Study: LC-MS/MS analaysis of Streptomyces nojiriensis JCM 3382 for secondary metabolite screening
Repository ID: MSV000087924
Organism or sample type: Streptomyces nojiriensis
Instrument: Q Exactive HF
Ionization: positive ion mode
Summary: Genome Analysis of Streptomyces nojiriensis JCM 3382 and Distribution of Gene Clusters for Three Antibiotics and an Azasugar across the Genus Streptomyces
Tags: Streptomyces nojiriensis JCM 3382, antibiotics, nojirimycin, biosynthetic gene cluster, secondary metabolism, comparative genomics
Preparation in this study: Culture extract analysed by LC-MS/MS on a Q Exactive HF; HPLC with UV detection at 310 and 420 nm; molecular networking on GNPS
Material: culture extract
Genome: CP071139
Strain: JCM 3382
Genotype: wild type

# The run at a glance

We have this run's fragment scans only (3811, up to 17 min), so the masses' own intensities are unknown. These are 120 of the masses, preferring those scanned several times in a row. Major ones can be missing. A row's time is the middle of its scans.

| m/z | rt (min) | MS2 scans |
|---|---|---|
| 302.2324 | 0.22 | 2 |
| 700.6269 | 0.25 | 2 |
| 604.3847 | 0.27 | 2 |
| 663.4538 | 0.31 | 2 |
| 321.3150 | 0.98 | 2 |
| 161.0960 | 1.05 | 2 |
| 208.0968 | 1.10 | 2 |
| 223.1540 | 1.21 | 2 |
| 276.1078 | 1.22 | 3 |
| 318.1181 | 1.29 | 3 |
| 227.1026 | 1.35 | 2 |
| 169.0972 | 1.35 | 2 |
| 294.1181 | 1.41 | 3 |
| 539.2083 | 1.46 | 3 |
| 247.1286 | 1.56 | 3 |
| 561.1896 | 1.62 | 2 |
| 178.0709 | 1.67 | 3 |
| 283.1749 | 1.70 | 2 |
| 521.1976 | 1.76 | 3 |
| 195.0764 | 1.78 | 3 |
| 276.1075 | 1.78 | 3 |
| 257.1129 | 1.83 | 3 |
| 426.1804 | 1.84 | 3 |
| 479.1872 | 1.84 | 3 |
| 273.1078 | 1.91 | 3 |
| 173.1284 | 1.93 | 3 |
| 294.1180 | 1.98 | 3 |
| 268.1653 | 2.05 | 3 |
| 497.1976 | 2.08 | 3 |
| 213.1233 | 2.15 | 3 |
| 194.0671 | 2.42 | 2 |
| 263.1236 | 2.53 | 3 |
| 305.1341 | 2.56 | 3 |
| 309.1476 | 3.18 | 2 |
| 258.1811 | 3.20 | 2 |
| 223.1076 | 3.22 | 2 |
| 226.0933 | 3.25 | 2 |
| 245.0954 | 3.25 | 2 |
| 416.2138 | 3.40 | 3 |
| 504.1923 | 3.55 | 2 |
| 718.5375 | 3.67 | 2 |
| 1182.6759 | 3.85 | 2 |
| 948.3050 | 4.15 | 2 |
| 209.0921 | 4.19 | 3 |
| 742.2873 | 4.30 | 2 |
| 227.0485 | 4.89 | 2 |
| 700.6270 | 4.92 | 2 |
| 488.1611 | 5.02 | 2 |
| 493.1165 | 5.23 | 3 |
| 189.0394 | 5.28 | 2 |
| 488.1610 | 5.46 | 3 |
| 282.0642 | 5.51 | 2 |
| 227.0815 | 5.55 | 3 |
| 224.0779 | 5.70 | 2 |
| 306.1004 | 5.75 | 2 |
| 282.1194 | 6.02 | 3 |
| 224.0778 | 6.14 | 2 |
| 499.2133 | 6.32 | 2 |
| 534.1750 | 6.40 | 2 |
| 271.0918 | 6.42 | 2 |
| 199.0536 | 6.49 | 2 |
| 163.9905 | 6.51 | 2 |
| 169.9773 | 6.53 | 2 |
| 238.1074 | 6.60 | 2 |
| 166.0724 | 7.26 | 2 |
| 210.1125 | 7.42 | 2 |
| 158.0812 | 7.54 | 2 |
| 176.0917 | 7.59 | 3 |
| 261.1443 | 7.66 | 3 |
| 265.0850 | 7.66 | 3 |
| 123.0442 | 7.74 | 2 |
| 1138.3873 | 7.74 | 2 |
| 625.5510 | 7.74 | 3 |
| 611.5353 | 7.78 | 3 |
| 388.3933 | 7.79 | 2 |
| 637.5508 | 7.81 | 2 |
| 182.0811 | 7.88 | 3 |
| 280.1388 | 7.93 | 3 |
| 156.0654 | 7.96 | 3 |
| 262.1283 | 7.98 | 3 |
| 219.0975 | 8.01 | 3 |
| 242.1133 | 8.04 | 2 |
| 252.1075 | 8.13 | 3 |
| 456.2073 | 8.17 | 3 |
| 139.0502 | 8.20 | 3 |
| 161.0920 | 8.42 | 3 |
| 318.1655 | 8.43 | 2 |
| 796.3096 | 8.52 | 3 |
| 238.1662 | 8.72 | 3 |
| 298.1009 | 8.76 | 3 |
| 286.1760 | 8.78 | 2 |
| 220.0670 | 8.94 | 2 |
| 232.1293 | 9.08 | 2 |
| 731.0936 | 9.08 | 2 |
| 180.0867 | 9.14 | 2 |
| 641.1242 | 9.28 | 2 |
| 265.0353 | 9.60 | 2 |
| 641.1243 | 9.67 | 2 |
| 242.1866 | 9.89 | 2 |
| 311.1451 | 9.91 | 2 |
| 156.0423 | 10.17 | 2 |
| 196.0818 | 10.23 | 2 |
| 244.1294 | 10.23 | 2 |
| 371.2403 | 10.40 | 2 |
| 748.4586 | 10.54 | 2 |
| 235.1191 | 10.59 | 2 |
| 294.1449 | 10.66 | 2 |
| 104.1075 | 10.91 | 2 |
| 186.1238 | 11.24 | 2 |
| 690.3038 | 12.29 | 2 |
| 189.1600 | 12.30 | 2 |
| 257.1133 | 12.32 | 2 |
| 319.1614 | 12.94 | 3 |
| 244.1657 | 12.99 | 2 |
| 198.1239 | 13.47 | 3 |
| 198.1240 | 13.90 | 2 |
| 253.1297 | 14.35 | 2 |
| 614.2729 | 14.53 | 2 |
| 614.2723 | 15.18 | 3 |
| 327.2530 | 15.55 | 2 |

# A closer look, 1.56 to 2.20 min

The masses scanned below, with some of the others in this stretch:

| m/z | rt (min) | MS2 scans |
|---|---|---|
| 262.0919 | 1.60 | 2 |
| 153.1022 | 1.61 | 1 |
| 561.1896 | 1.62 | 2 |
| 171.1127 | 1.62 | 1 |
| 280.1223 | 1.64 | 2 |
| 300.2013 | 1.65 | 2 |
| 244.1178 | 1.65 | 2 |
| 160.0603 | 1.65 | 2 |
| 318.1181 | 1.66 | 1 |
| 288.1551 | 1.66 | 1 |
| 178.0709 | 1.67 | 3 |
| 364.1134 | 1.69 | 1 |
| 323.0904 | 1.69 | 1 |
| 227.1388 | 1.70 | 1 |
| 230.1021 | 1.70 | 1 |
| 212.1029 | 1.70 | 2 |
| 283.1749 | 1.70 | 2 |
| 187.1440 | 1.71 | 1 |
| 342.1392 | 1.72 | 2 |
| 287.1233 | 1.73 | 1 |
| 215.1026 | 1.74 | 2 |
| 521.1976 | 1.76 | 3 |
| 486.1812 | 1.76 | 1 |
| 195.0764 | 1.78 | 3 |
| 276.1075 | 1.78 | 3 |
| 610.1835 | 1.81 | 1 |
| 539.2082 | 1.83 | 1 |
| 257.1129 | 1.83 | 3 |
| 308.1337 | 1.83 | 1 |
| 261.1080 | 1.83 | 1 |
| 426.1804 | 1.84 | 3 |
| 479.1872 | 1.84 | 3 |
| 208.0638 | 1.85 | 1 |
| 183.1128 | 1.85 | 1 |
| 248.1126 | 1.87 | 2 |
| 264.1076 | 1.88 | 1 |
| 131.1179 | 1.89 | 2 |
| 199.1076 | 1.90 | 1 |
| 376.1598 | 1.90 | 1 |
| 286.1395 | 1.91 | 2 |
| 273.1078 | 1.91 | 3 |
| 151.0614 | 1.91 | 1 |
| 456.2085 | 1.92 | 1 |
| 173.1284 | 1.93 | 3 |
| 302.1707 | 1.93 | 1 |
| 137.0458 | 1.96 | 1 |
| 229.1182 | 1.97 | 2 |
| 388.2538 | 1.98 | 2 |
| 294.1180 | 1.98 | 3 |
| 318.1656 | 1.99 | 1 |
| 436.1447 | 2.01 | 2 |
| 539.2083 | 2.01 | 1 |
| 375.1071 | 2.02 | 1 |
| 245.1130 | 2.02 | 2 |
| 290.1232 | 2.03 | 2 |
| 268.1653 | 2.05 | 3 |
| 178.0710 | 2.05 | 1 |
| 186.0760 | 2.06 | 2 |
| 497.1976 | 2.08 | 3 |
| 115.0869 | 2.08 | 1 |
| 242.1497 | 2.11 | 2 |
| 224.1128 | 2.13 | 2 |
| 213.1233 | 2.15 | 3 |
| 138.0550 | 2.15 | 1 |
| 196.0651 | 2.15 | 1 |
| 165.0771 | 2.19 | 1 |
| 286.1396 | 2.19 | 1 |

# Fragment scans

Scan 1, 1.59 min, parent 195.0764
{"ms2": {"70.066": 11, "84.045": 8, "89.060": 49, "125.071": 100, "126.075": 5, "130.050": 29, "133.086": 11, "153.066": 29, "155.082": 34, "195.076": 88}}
Composition C9H11N2O3+; not identified further. (p = 1.00).
Peak assignments:
- 195.076: precursor
- 153.066: C7H9N2O2+
- 130.050: C5H8NO3+
- 125.071: C6H9N2O+
- 84.045: C4H6NO+
- 70.066: C4H8N+

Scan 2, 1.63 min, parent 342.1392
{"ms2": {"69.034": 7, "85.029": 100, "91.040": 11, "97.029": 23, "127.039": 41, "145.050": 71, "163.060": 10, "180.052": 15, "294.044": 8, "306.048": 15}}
Likely formula C12H20O10 ([M+NH4]+, ion C12H24NO10+). (p = 0.94).
Peak assignments:
- 163.060: C6H11O5+
- 145.050: C6H9O4+
- 127.039: C6H7O3+
- 97.029: C5H5O2+
- 91.040: C3H7O3+
- 85.029: C4H5O2+
- 69.034: C4H5O+
Candidates for C12H20O10 [M+NH4]+, with the chance of each:
- bis-fructose 2',1:2,1'-dianhydride, OCC1OC2(COC3(CO2)OC(CO)C(O)C3O)C(O)C1O: 0.11
- OCC1OC(O)C(O)C(O)C1OC1OC2COC(C2O)C1O: 0.10
- OCC1OC2OCC3(OCC(O)C(O)C3O)OC2C(O)C1O: 0.10
- OCC1OC2OC3C(OC(CO)C(O)C3O)OC2C(O)C1O: 0.10
- OCC1OC2OCC3(OC(CO)C(O)C3O)OC2C(O)C1O: 0.09
- something else: 0.50

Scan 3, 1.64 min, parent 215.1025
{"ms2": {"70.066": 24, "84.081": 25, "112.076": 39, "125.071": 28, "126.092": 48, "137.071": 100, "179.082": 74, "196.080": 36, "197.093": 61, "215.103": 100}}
Likely formula C9H14N2O4 ([M+H]+, ion C9H15N2O4+). (p = 0.99).
Peak assignments:
- 215.103: precursor
- 197.093: C9H13N2O3+
- 179.082: C9H11N2O2+
- 137.071: C7H9N2O+
- 126.092: C7H12NO+
- 125.071: C6H9N2O+
- 112.076: C6H10NO+
- 84.081: C5H10N+
- 70.066: C4H8N+

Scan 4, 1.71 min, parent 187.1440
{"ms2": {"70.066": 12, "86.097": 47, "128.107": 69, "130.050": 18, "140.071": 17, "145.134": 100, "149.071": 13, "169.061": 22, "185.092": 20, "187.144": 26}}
Likely formula C9H18N2O2 ([M+H]+, ion C9H19N2O2+). (p = 0.98). Class: Carboxylic acids and derivatives.
Peak assignments:
- 187.144: precursor
- 145.134: C7H17N2O+
- 128.107: C7H14NO+
- 86.097: C5H12N+
- 70.066: C4H8N+
Candidates for C9H18N2O2 [M+H]+, with the chance of each:
- N-(5-acetamidopentyl)acetamide, CC(=O)NCCCCCNC(C)=O: 0.43
- something else: 0.57

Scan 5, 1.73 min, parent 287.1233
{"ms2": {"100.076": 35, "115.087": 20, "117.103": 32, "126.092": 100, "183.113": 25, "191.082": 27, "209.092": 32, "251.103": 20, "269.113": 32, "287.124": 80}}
Ion formula probably C12H19N2O6+. (p = 0.63).
Peak assignments:
- 287.124: precursor
- 269.113: C12H17N2O5+
- 251.103: C12H15N2O4+
- 209.092: C10H13N2O3+
- 191.082: C10H11N2O2+
- 183.113: C9H15N2O2+
- 126.092: C7H12NO+
- 117.103: C5H13N2O+
- 115.087: C5H11N2O+
- 100.076: C5H10NO+

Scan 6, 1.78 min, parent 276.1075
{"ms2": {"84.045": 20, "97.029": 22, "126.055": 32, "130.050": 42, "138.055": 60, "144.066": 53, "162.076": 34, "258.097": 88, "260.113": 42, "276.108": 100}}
Ion formula probably C11H18NO7+. (p = 0.79).
Peak assignments:
- 276.108: precursor
- 258.097: C11H16NO6+
- 162.076: C6H12NO4+
- 144.066: C6H10NO3+
- 138.055: C7H8NO2+
- 130.050: C5H8NO3+
- 126.055: C6H8NO2+
- 97.029: C5H5O2+
- 84.045: C4H6NO+

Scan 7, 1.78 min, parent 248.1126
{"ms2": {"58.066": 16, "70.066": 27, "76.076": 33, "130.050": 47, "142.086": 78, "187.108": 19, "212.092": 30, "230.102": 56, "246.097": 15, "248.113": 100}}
Likely formula C10H17NO6 ([M+H]+, ion C10H18NO6+). (p = 0.94). Class: Carboxylic acids and derivatives.
Peak assignments:
- 248.113: precursor
- 230.102: C10H16NO5+
- 212.092: C10H14NO4+
- 142.086: C7H12NO2+
- 130.050: C5H8NO3+
- 76.076: C3H10NO+
- 70.066: C4H8N+
- 58.066: C3H8N+

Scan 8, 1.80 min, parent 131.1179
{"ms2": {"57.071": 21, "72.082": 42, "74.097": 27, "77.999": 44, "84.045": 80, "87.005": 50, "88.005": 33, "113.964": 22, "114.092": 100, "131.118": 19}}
Composition C6H15N2O+; not identified further. May be an in-source fragment. (p = 1.00).
Peak assignments:
- 131.118: precursor
- 114.092: C6H12NO+
- 74.097: C4H12N+
- 72.082: C4H10N+
- 57.071: C4H9+

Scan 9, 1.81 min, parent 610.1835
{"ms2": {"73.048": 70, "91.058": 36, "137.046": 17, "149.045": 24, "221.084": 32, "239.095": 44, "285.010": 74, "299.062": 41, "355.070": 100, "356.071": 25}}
Low-mass fragments fit 149.045 C5H9O5+, 137.046 C5H5N4O+. No confident formula. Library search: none.

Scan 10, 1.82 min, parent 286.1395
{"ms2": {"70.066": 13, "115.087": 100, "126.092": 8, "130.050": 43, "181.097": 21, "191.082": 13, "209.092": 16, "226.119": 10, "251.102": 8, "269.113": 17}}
Likely formula C12H19N3O5 ([M+H]+, ion C12H20N3O5+). (p = 0.96).
Peak assignments:
- 269.113: C12H17N2O5+
- 226.119: C10H16N3O3+
- 209.092: C10H13N2O3+
- 191.082: C10H11N2O2+
- 181.097: C9H13N2O2+
- 130.050: C5H8NO3+
- 126.092: C7H12NO+
- 115.087: C5H11N2O+
- 70.066: C4H8N+
Candidates for C12H19N3O5 [M+H]+, with the chance of each:
- CC(=O)NC(CCC(=O)NC1CCCNC1=O)C(=O)O (in silico): 0.16
- something else: 0.84

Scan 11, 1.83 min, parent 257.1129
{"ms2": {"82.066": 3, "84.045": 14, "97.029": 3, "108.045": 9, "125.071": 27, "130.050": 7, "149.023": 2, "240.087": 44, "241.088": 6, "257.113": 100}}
Likely formula C11H16N2O5 ([M+H]+, ion C11H17N2O5+). (p = 0.85).
Peak assignments:
- 257.113: precursor
- 240.087: C11H14NO5+
- 149.023: C8H5O3+
- 130.050: C5H8NO3+
- 125.071: C6H9N2O+
- 108.045: C6H6NO+
- 97.029: C5H5O2+
- 84.045: C4H6NO+
- 82.066: C5H8N+
Candidates for C11H16N2O5 [M+H]+, with the chance of each:
- 1-(beta-Ribofuranosyl)-1,4-dihydronicotinamide, NC(=O)C1=CN(C2OC(CO)C(O)C2O)C=CC1: 0.38
- NC(=O)C1=CN(C2(O)COC(CO)C2O)C=CC1: 0.03
- something else: 0.59

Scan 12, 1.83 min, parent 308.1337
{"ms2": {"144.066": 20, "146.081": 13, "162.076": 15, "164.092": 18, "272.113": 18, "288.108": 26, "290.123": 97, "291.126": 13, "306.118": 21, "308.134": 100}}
Ion formula probably C12H22NO8+. (p = 0.65).
Peak assignments:
- 308.134: precursor
- 290.123: C12H20NO7+
- 272.113: C12H18NO6+
- 164.092: C6H14NO4+
- 162.076: C6H12NO4+
- 146.081: C6H12NO3+
- 144.066: C6H10NO3+

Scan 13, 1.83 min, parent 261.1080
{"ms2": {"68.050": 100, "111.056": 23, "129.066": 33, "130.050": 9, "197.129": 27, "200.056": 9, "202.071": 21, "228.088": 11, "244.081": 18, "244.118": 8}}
Likely formula C10H16N2O6 ([M+H]+, ion C10H17N2O6+). (p = 0.96).
Peak assignments:
- 244.081: C10H14NO6+
- 202.071: C8H12NO5+
- 200.056: C8H10NO5+
- 130.050: C5H8NO3+
- 129.066: C5H9N2O2+
- 111.056: C5H7N2O+
- 68.050: C4H6N+
Candidates for C10H16N2O6 [M+H]+, with the chance of each:
- O=C1NCC(O)C=CN1C1OC(CO)C(O)C1O: 0.13
- O=C1NC(CO)C=CN1C1OC(CO)C(O)C1O: 0.08
- CC1=CN(C2OC(CO)C(O)C2O)C(=O)NC1O (in silico): 0.05
- something else: 0.74

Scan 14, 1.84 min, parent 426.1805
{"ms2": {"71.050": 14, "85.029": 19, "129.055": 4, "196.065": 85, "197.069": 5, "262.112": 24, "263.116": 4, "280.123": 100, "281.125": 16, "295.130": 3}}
Likely formula C18H27N5O5S ([M+H]+, ion C18H28N5O5S+). (p = 0.83).
Peak assignments:
- 129.055: C6H9O3+
- 85.029: C4H5O2+
- 71.050: C4H7O+

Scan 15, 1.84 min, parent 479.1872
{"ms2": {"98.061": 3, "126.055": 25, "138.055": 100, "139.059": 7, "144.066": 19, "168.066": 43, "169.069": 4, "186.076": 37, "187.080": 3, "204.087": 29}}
[M+H-H2O]+ of C19H32N2O13; probably (NAG)(NAM)-None, CC(=O)NC1C(OC2C(CO)OC(O)C(NC(C)=O)C2OC(C)C(=O)O)OC(CO)C(O)C1O or a near isomer. (p = 0.82). Class: Organooxygen compounds.
Peak assignments:
- 204.087: C8H14NO5+
- 186.076: C8H12NO4+
- 168.066: C8H10NO3+
- 144.066: C6H10NO3+
- 138.055: C7H8NO2+
- 126.055: C6H8NO2+
Candidates, with the chance of each:
- (NAG)(NAM)-None, CC(=O)NC1C(OC2C(CO)OC(O)C(NC(C)=O)C2OC(C)C(=O)O)OC(CO)C(O)C1O as [M+H-H2O]+: 0.48
- (NAG)(anNAM)-None, CC(=O)NC1C(OC2C3COC(O3)C(NC(C)=O)C2OC(C)C(=O)O)OC(CO)C(O)C1O as [M+H]+: 0.07
- beta-MurNAc-(1->4)-GlcpNAc, CC(=O)NC1C(O)OC(CO)C(OC2OC(CO)C(O)C(OC(C)C(=O)O)C2NC(C)=O)C1O as [M+H-H2O]+: 0.07
- CC(=O)NC1C(OC(=O)C(C)OC2C(O)C(CO)OC(O)C2NC(C)=O)OC(CO)C(O)C1O as [M+H-H2O]+: 0.03
- something else: 0.35

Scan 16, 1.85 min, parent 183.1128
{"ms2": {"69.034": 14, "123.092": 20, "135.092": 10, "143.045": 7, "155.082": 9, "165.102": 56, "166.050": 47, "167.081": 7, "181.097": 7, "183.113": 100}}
Likely formula C9H14N2O2 ([M+H]+, ion C9H15N2O2+). (p = 0.72).
Peak assignments:
- 183.113: precursor
- 167.081: C8H11N2O2+
- 165.102: C9H13N2O+
- 155.082: C7H11N2O2+
- 135.092: C8H11N2+
- 123.092: C7H11N2+
- 69.034: C4H5O+

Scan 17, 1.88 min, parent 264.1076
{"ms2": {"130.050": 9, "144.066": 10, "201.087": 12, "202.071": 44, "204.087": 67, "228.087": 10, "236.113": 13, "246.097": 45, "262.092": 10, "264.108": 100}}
Likely formula C10H17NO7 ([M+H]+, ion C10H18NO7+). (p = 0.72).
Peak assignments:
- 264.108: precursor
- 236.113: C9H18NO6+
- 228.087: C10H14NO5+
- 204.087: C8H14NO5+
- 202.071: C8H12NO5+
- 144.066: C6H10NO3+
- 130.050: C5H8NO3+

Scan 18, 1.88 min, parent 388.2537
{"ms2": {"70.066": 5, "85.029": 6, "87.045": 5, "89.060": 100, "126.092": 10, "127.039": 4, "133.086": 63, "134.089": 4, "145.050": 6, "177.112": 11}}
Likely Octaethylene glycol, OCCOCCOCCOCCOCCOCCOCCOCCO (C16H34O9, [M+NH4]+). (p = 0.87). Class: Organooxygen compounds.
Peak assignments:
- 177.112: C8H17O4+ from *CCOCCOCCOCCO
- 145.050: C6H9O4+
- 133.086: C6H13O3+ from *CCOCCOCCO
- 127.039: C6H7O3+
- 89.060: C4H9O2+ from *CCOCCO
- 87.045: C4H7O2+
- 85.029: C4H5O2+
Candidates for C16H34O9 [M+NH4]+, with the chance of each:
- Octaethylene glycol, OCCOCCOCCOCCOCCOCCOCCOCCO: 0.87
- something else: 0.13

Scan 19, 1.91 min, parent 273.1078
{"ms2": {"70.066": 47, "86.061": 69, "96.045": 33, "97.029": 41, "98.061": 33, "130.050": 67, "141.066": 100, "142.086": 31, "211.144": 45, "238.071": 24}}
Ion formula probably C11H17N2O6+. (p = 0.83).
Peak assignments:
- 238.071: C11H12NO5+
- 142.086: C7H12NO2+
- 141.066: C6H9N2O2+
- 130.050: C5H8NO3+
- 98.061: C5H8NO+
- 97.029: C5H5O2+
- 96.045: C5H6NO+
- 86.061: C4H8NO+
- 70.066: C4H8N+
Candidates for C11H16N2O6 [M+H]+, with the chance of each:
- CCc1cn(C2OC(CO)C(O)C2O)c(=O)[nH]c1=O: 0.20
- something else: 0.80

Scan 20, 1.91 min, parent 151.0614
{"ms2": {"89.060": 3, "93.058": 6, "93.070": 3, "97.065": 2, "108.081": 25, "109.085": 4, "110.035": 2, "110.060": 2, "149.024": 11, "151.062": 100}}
Ion formula probably C6H7N4O+. The call may need more than this one scan.

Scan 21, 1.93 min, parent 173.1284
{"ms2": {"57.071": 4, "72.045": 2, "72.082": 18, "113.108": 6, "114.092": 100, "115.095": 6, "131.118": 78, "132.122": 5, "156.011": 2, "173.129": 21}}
[M+H]+ of N-(4-acetamidobutyl)acetamide (C8H16N2O2); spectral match. CC(=O)NCCCCNC(C)=O. Class: Carboxylic acids and derivatives.
Peak assignments:
- 173.129: precursor
- 131.118: C6H15N2O+
- 114.092: C6H12NO+ from *CCCCNC(C)=O
- 113.108: C6H13N2+
- 72.082: C4H10N+
- 72.045: C3H6NO+

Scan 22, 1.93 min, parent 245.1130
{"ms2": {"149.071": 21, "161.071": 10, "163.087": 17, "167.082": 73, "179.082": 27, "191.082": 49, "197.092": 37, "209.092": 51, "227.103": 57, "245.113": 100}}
Likely formula C10H16N2O5 ([M+H]+, ion C10H17N2O5+). (p = 0.99). Class: Diazines.
Peak assignments:
- 245.113: precursor
- 227.103: C10H15N2O4+
- 209.092: C10H13N2O3+
- 197.092: C9H13N2O3+
- 191.082: C10H11N2O2+
- 179.082: C9H11N2O2+
- 167.082: C8H11N2O2+
- 163.087: C9H11N2O+
- 161.071: C9H9N2O+
- 149.071: C8H9N2O+

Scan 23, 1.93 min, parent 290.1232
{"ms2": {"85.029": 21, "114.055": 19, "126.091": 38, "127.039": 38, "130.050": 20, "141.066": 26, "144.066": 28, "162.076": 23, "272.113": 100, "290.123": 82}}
Losses from the precursor: H2O to 272.113, C6H10O4 to 144.066. Tentative formulas, best first: C12H20NO7+ 0.95. If right, neutral C12H19NO7, [M+H]+. If C12H20NO7+: assigned product ions: 272.113 C12H18NO6+, 162.076 C6H12NO4+, 144.066 C6H10NO3+, 130.050 C5H8NO3+, 127.039 C6H7O3+, 126.091 C7H12NO+, 114.055 C5H8NO2+, 85.029 C4H5O2+. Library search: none.

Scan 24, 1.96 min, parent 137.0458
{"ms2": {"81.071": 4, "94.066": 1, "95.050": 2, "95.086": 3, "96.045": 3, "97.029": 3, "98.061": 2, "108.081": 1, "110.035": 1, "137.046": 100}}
Ion formula probably C5H5N4O+. The call may need more than this one scan.

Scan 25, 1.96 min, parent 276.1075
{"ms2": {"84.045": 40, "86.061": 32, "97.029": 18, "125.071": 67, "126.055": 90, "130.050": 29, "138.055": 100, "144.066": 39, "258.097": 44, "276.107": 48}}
Ion formula probably C11H18NO7+. (p = 0.79).
Peak assignments:
- 276.107: precursor
- 258.097: C11H16NO6+
- 144.066: C6H10NO3+
- 138.055: C7H8NO2+
- 130.050: C5H8NO3+
- 126.055: C6H8NO2+
- 97.029: C5H5O2+
- 86.061: C4H8NO+
- 84.045: C4H6NO+

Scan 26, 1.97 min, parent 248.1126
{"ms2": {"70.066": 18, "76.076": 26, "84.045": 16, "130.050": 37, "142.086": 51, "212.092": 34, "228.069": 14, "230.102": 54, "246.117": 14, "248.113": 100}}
Likely formula C10H17NO6 ([M+H]+, ion C10H18NO6+). (p = 0.93).
Peak assignments:
- 248.113: precursor
- 230.102: C10H16NO5+
- 212.092: C10H14NO4+
- 142.086: C7H12NO2+
- 130.050: C5H8NO3+
- 84.045: C4H6NO+
- 76.076: C3H10NO+
- 70.066: C4H8N+

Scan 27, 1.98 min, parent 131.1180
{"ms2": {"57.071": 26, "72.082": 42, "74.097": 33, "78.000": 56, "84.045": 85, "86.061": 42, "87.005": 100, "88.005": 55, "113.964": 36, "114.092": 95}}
Composition C6H15N2O+; not identified further. May be an in-source fragment.

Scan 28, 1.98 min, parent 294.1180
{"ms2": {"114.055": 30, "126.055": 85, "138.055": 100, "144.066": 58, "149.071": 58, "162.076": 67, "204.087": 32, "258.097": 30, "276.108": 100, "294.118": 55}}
Likely formula C11H19NO8 ([M+H]+, ion C11H20NO8+). (p = 0.77).
Peak assignments:
- 294.118: precursor
- 276.108: C11H18NO7+
- 258.097: C11H16NO6+
- 204.087: C8H14NO5+
- 162.076: C6H12NO4+
- 144.066: C6H10NO3+
- 138.055: C7H8NO2+
- 126.055: C6H8NO2+
- 114.055: C5H8NO2+
Candidates for C11H19NO8 [M+H]+, with the chance of each:
- N-Acetylmuramic acid, CC(=O)NC(C=O)C(OC(C)C(=O)O)C(O)C(O)CO: 0.14
- something else: 0.86

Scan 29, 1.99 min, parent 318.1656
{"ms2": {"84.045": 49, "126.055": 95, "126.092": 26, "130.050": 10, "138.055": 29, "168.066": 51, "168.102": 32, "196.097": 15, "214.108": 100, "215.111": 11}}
Ion formula probably C13H24N3O6+. (p = 0.59).
Peak assignments:
- 214.108: C10H16NO4+
- 196.097: C10H14NO3+
- 168.102: C9H14NO2+
- 168.066: C8H10NO3+
- 138.055: C7H8NO2+
- 130.050: C5H8NO3+
- 126.092: C7H12NO+
- 126.055: C6H8NO2+
- 84.045: C4H6NO+

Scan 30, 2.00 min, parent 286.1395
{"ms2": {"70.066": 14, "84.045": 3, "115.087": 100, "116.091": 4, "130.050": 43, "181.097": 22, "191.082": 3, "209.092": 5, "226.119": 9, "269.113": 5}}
Likely formula C12H19N3O5 ([M+H]+, ion C12H20N3O5+). (p = 0.98).
Peak assignments:
- 226.119: C10H16N3O3+
- 209.092: C10H13N2O3+
- 181.097: C9H13N2O2+
- 130.050: C5H8NO3+
- 115.087: C5H11N2O+
- 70.066: C4H8N+
Candidates for C12H19N3O5 [M+H]+, with the chance of each:
- CC(=O)NC(CCC(=O)NC1CCCNC1=O)C(=O)O (in silico): 0.16
- something else: 0.84

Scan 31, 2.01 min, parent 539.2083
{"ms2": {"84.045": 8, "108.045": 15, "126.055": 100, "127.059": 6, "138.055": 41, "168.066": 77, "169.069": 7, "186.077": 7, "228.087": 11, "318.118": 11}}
Likely formula C21H34N2O14 ([M+H]+, ion C21H35N2O14+). (p = 0.98). Class: Organooxygen compounds.
Peak assignments:
- 318.118: C13H20NO8+
- 228.087: C10H14NO5+
- 186.077: C8H12NO4+
- 168.066: C8H10NO3+
- 138.055: C7H8NO2+
- 126.055: C6H8NO2+
- 108.045: C6H6NO+
- 84.045: C4H6NO+
Candidates for C21H34N2O14 [M+H]+, with the chance of each:
- (DAG)(NAM)-None, CC(=O)NC1C(OC2C(CO)OC(O)C(NC(C)=O)C2OC(C)C(=O)O)OC(COC(C)=O)C(O)C1O: 0.12
- CC(=O)NC1C(O)OC(CO)C(OC2OC(COC(C)=O)C(O)C(OC(C)C(=O)O)C2NC(C)=O)C1O (in silico): 0.08
- (NAG)(DAM)-None, CC(=O)NC1C(OC2C(COC(C)=O)OC(O)C(NC(C)=O)C2OC(C)C(=O)O)OC(CO)C(O)C1O: 0.05
- something else: 0.75

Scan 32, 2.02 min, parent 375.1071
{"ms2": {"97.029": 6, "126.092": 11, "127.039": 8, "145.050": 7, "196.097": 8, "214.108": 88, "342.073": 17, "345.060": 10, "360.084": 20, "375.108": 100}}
Low-mass fragments fit 145.050 C6H9O4+, 127.039 C6H7O3+, 126.092 C7H12NO+, 97.029 C5H5O2+. No confident formula. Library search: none.

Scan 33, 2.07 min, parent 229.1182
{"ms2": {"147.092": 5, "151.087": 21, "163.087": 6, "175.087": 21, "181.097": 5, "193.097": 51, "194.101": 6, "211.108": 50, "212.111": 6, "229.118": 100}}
Likely formula C10H16N2O4 ([M+H]+, ion C10H17N2O4+). (p = 0.97).
Peak assignments:
- 229.118: precursor
- 211.108: C10H15N2O3+
- 193.097: C10H13N2O2+
- 181.097: C9H13N2O2+
- 175.087: C10H11N2O+
- 163.087: C9H11N2O+
- 151.087: C8H11N2O+
- 147.092: C9H11N2+

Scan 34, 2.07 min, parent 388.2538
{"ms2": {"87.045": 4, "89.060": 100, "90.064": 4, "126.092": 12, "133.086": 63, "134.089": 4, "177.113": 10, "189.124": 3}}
Likely Octaethylene glycol, OCCOCCOCCOCCOCCOCCOCCOCCO (C16H34O9, [M+NH4]+). (p = 0.90). Class: Organooxygen compounds.
Peak assignments:
- 177.113: C8H17O4+ from *CCOCCOCCOCCO
- 133.086: C6H13O3+ from *CCOCCOCCO
- 89.060: C4H9O2+ from *CCOCCO
Candidates for C16H34O9 [M+NH4]+, with the chance of each:
- Octaethylene glycol, OCCOCCOCCOCCOCCOCCOCCOCCO: 0.90
- something else: 0.10

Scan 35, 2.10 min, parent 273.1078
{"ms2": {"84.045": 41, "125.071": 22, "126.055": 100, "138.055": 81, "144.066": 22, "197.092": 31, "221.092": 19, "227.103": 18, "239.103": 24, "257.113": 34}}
Ion formula probably C11H17N2O6+. (p = 0.67).
Peak assignments:
- 227.103: C10H15N2O4+
- 197.092: C9H13N2O3+
- 144.066: C6H10NO3+
- 138.055: C7H8NO2+
- 126.055: C6H8NO2+
- 125.071: C6H9N2O+
- 84.045: C4H6NO+

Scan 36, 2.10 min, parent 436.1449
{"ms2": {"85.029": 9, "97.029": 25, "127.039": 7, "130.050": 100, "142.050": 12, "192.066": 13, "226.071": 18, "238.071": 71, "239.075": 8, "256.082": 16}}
Composition C17H26NO12+; not identified further. (p = 0.94).
Peak assignments:
- 256.082: C11H14NO6+
- 238.071: C11H12NO5+
- 226.071: C10H12NO5+
- 192.066: C10H10NO3+
- 142.050: C6H8NO3+
- 130.050: C5H8NO3+
- 127.039: C6H7O3+
- 97.029: C5H5O2+
- 85.029: C4H5O2+

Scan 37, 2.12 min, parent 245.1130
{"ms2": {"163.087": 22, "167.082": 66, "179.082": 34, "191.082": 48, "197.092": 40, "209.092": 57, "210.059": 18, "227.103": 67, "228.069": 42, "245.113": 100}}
Likely formula C10H16N2O5 ([M+H]+, ion C10H17N2O5+). (p = 0.98). Class: Diazines.
Peak assignments:
- 245.113: precursor
- 227.103: C10H15N2O4+
- 209.092: C10H13N2O3+
- 197.092: C9H13N2O3+
- 191.082: C10H11N2O2+
- 179.082: C9H11N2O2+
- 167.082: C8H11N2O2+
- 163.087: C9H11N2O+

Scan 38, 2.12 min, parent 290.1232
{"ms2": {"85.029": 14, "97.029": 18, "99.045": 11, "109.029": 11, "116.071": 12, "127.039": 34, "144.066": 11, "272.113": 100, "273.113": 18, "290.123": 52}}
Likely formula C12H19NO7 ([M+H]+, ion C12H20NO7+). (p = 0.78).
Peak assignments:
- 290.123: precursor
- 272.113: C12H18NO6+
- 144.066: C6H10NO3+
- 127.039: C6H7O3+
- 116.071: C5H10NO2+
- 109.029: C6H5O2+
- 99.045: C5H7O2+
- 97.029: C5H5O2+
- 85.029: C4H5O2+

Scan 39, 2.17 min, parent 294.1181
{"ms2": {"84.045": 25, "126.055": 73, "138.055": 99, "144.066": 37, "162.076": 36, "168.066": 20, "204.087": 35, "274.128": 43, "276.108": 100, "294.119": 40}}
Likely formula C11H19NO8 ([M+H]+, ion C11H20NO8+). (p = 0.76).
Peak assignments:
- 294.119: precursor
- 276.108: C11H18NO7+
- 204.087: C8H14NO5+
- 168.066: C8H10NO3+
- 162.076: C6H12NO4+
- 144.066: C6H10NO3+
- 138.055: C7H8NO2+
- 126.055: C6H8NO2+
- 84.045: C4H6NO+
Candidates for C11H19NO8 [M+H]+, with the chance of each:
- N-Acetylmuramic acid, CC(=O)NC(C=O)C(OC(C)C(=O)O)C(O)C(O)CO: 0.14
- something else: 0.86

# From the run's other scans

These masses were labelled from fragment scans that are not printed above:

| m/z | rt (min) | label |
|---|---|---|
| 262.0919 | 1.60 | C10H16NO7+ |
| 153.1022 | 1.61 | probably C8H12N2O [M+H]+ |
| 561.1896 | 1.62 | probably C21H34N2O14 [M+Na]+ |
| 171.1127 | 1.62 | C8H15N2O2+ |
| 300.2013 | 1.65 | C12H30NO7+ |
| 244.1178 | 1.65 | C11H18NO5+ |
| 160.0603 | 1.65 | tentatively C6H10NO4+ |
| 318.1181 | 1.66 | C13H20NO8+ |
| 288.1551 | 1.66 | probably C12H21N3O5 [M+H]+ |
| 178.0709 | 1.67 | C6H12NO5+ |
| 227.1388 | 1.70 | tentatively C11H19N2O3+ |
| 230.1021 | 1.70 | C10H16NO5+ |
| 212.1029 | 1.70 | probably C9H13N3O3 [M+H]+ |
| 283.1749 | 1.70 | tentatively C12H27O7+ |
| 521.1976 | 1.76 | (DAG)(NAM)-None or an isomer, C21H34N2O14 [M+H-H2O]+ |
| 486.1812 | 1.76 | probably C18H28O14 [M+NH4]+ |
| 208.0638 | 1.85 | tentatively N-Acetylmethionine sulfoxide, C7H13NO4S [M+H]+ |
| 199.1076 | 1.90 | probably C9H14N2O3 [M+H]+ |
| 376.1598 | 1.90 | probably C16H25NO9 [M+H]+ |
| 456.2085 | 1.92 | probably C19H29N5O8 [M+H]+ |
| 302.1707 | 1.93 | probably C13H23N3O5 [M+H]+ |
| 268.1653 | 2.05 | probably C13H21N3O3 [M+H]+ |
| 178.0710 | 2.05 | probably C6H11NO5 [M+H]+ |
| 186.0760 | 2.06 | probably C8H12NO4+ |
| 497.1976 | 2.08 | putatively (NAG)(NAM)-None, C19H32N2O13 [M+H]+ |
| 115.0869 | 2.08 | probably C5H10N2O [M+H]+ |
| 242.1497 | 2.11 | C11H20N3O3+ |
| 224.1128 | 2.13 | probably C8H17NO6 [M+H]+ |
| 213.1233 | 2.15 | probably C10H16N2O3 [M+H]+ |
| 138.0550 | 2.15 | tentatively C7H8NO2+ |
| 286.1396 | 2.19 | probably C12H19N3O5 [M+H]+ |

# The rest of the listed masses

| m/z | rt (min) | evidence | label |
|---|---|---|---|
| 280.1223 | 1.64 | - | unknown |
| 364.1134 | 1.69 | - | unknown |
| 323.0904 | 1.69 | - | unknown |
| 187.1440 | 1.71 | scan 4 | probably C9H18N2O2 [M+H]+ |
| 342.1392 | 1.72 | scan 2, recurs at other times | probably C12H20O10 [M+NH4]+ (perhaps background, or a peak's tail) |
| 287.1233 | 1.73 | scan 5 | tentatively C12H19N2O6+ |
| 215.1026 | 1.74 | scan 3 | probably C9H14N2O4 [M+H]+ |
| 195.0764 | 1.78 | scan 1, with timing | probably [M+H-NH3]+ of the molecule that gives 212.1029 (C9H13N3O3) |
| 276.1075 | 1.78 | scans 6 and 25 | tentatively C11H18NO7+ |
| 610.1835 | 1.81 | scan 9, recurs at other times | unknown (perhaps background, or a peak's tail) |
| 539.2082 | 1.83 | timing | probably [M+H]+ of the molecule that gives 521.1976 ((DAG)(NAM)-None or an isomer) |
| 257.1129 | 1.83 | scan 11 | probably C11H16N2O5 [M+H]+ |
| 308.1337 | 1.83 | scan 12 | tentatively C12H22NO8+ |
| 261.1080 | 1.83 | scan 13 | probably C10H16N2O6 [M+H]+ |
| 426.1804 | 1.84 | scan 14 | probably C18H27N5O5S [M+H]+ |
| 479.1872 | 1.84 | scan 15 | likely (NAG)(NAM)-None or an isomer, C19H32N2O13 [M+H-H2O]+ |
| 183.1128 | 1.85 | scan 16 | probably C9H14N2O2 [M+H]+ |
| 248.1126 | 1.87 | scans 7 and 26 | probably C10H17NO6 [M+H]+ |
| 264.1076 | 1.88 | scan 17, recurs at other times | probably C10H17NO7 [M+H]+ (perhaps background, or a peak's tail) |
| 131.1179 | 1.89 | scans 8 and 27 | C6H15N2O+ |
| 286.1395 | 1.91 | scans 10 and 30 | probably C12H19N3O5 [M+H]+ |
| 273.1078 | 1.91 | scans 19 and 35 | tentatively C11H17N2O6+ |
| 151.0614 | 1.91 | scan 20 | tentatively C6H7N4O+ |
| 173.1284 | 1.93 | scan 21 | putatively N-(4-acetamidobutyl)acetamide, C8H16N2O2 [M+H]+ |
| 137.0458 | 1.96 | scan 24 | tentatively C5H5N4O+ |
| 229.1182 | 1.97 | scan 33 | probably C10H16N2O4 [M+H]+ |
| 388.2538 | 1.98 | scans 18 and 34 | likely Octaethylene glycol, C16H34O9 [M+NH4]+, usually a lab contaminant |
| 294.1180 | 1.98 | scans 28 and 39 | probably C11H19NO8 [M+H]+ |
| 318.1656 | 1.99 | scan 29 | tentatively C13H24N3O6+ |
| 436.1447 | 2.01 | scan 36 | C17H26NO12+ |
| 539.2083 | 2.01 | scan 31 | probably C21H34N2O14 [M+H]+ |
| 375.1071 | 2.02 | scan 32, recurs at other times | unknown (perhaps background, or a peak's tail) |
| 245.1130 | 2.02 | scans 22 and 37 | probably C10H16N2O5 [M+H]+ |
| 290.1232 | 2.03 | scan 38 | probably C12H19NO7 [M+H]+ |
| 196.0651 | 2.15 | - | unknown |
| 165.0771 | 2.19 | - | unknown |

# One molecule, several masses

- At 1.70 min, 2 masses probably come from one molecule, C9H13N3O3: 212.1029 [M+H]+ and 195.0764 [M+H-NH3]+.
- At 1.76 min, 2 masses probably come from one molecule, (DAG)(NAM)-None or an isomer (C21H34N2O14): 521.1976 [M+H-H2O]+ and 539.2082 [M+H]+.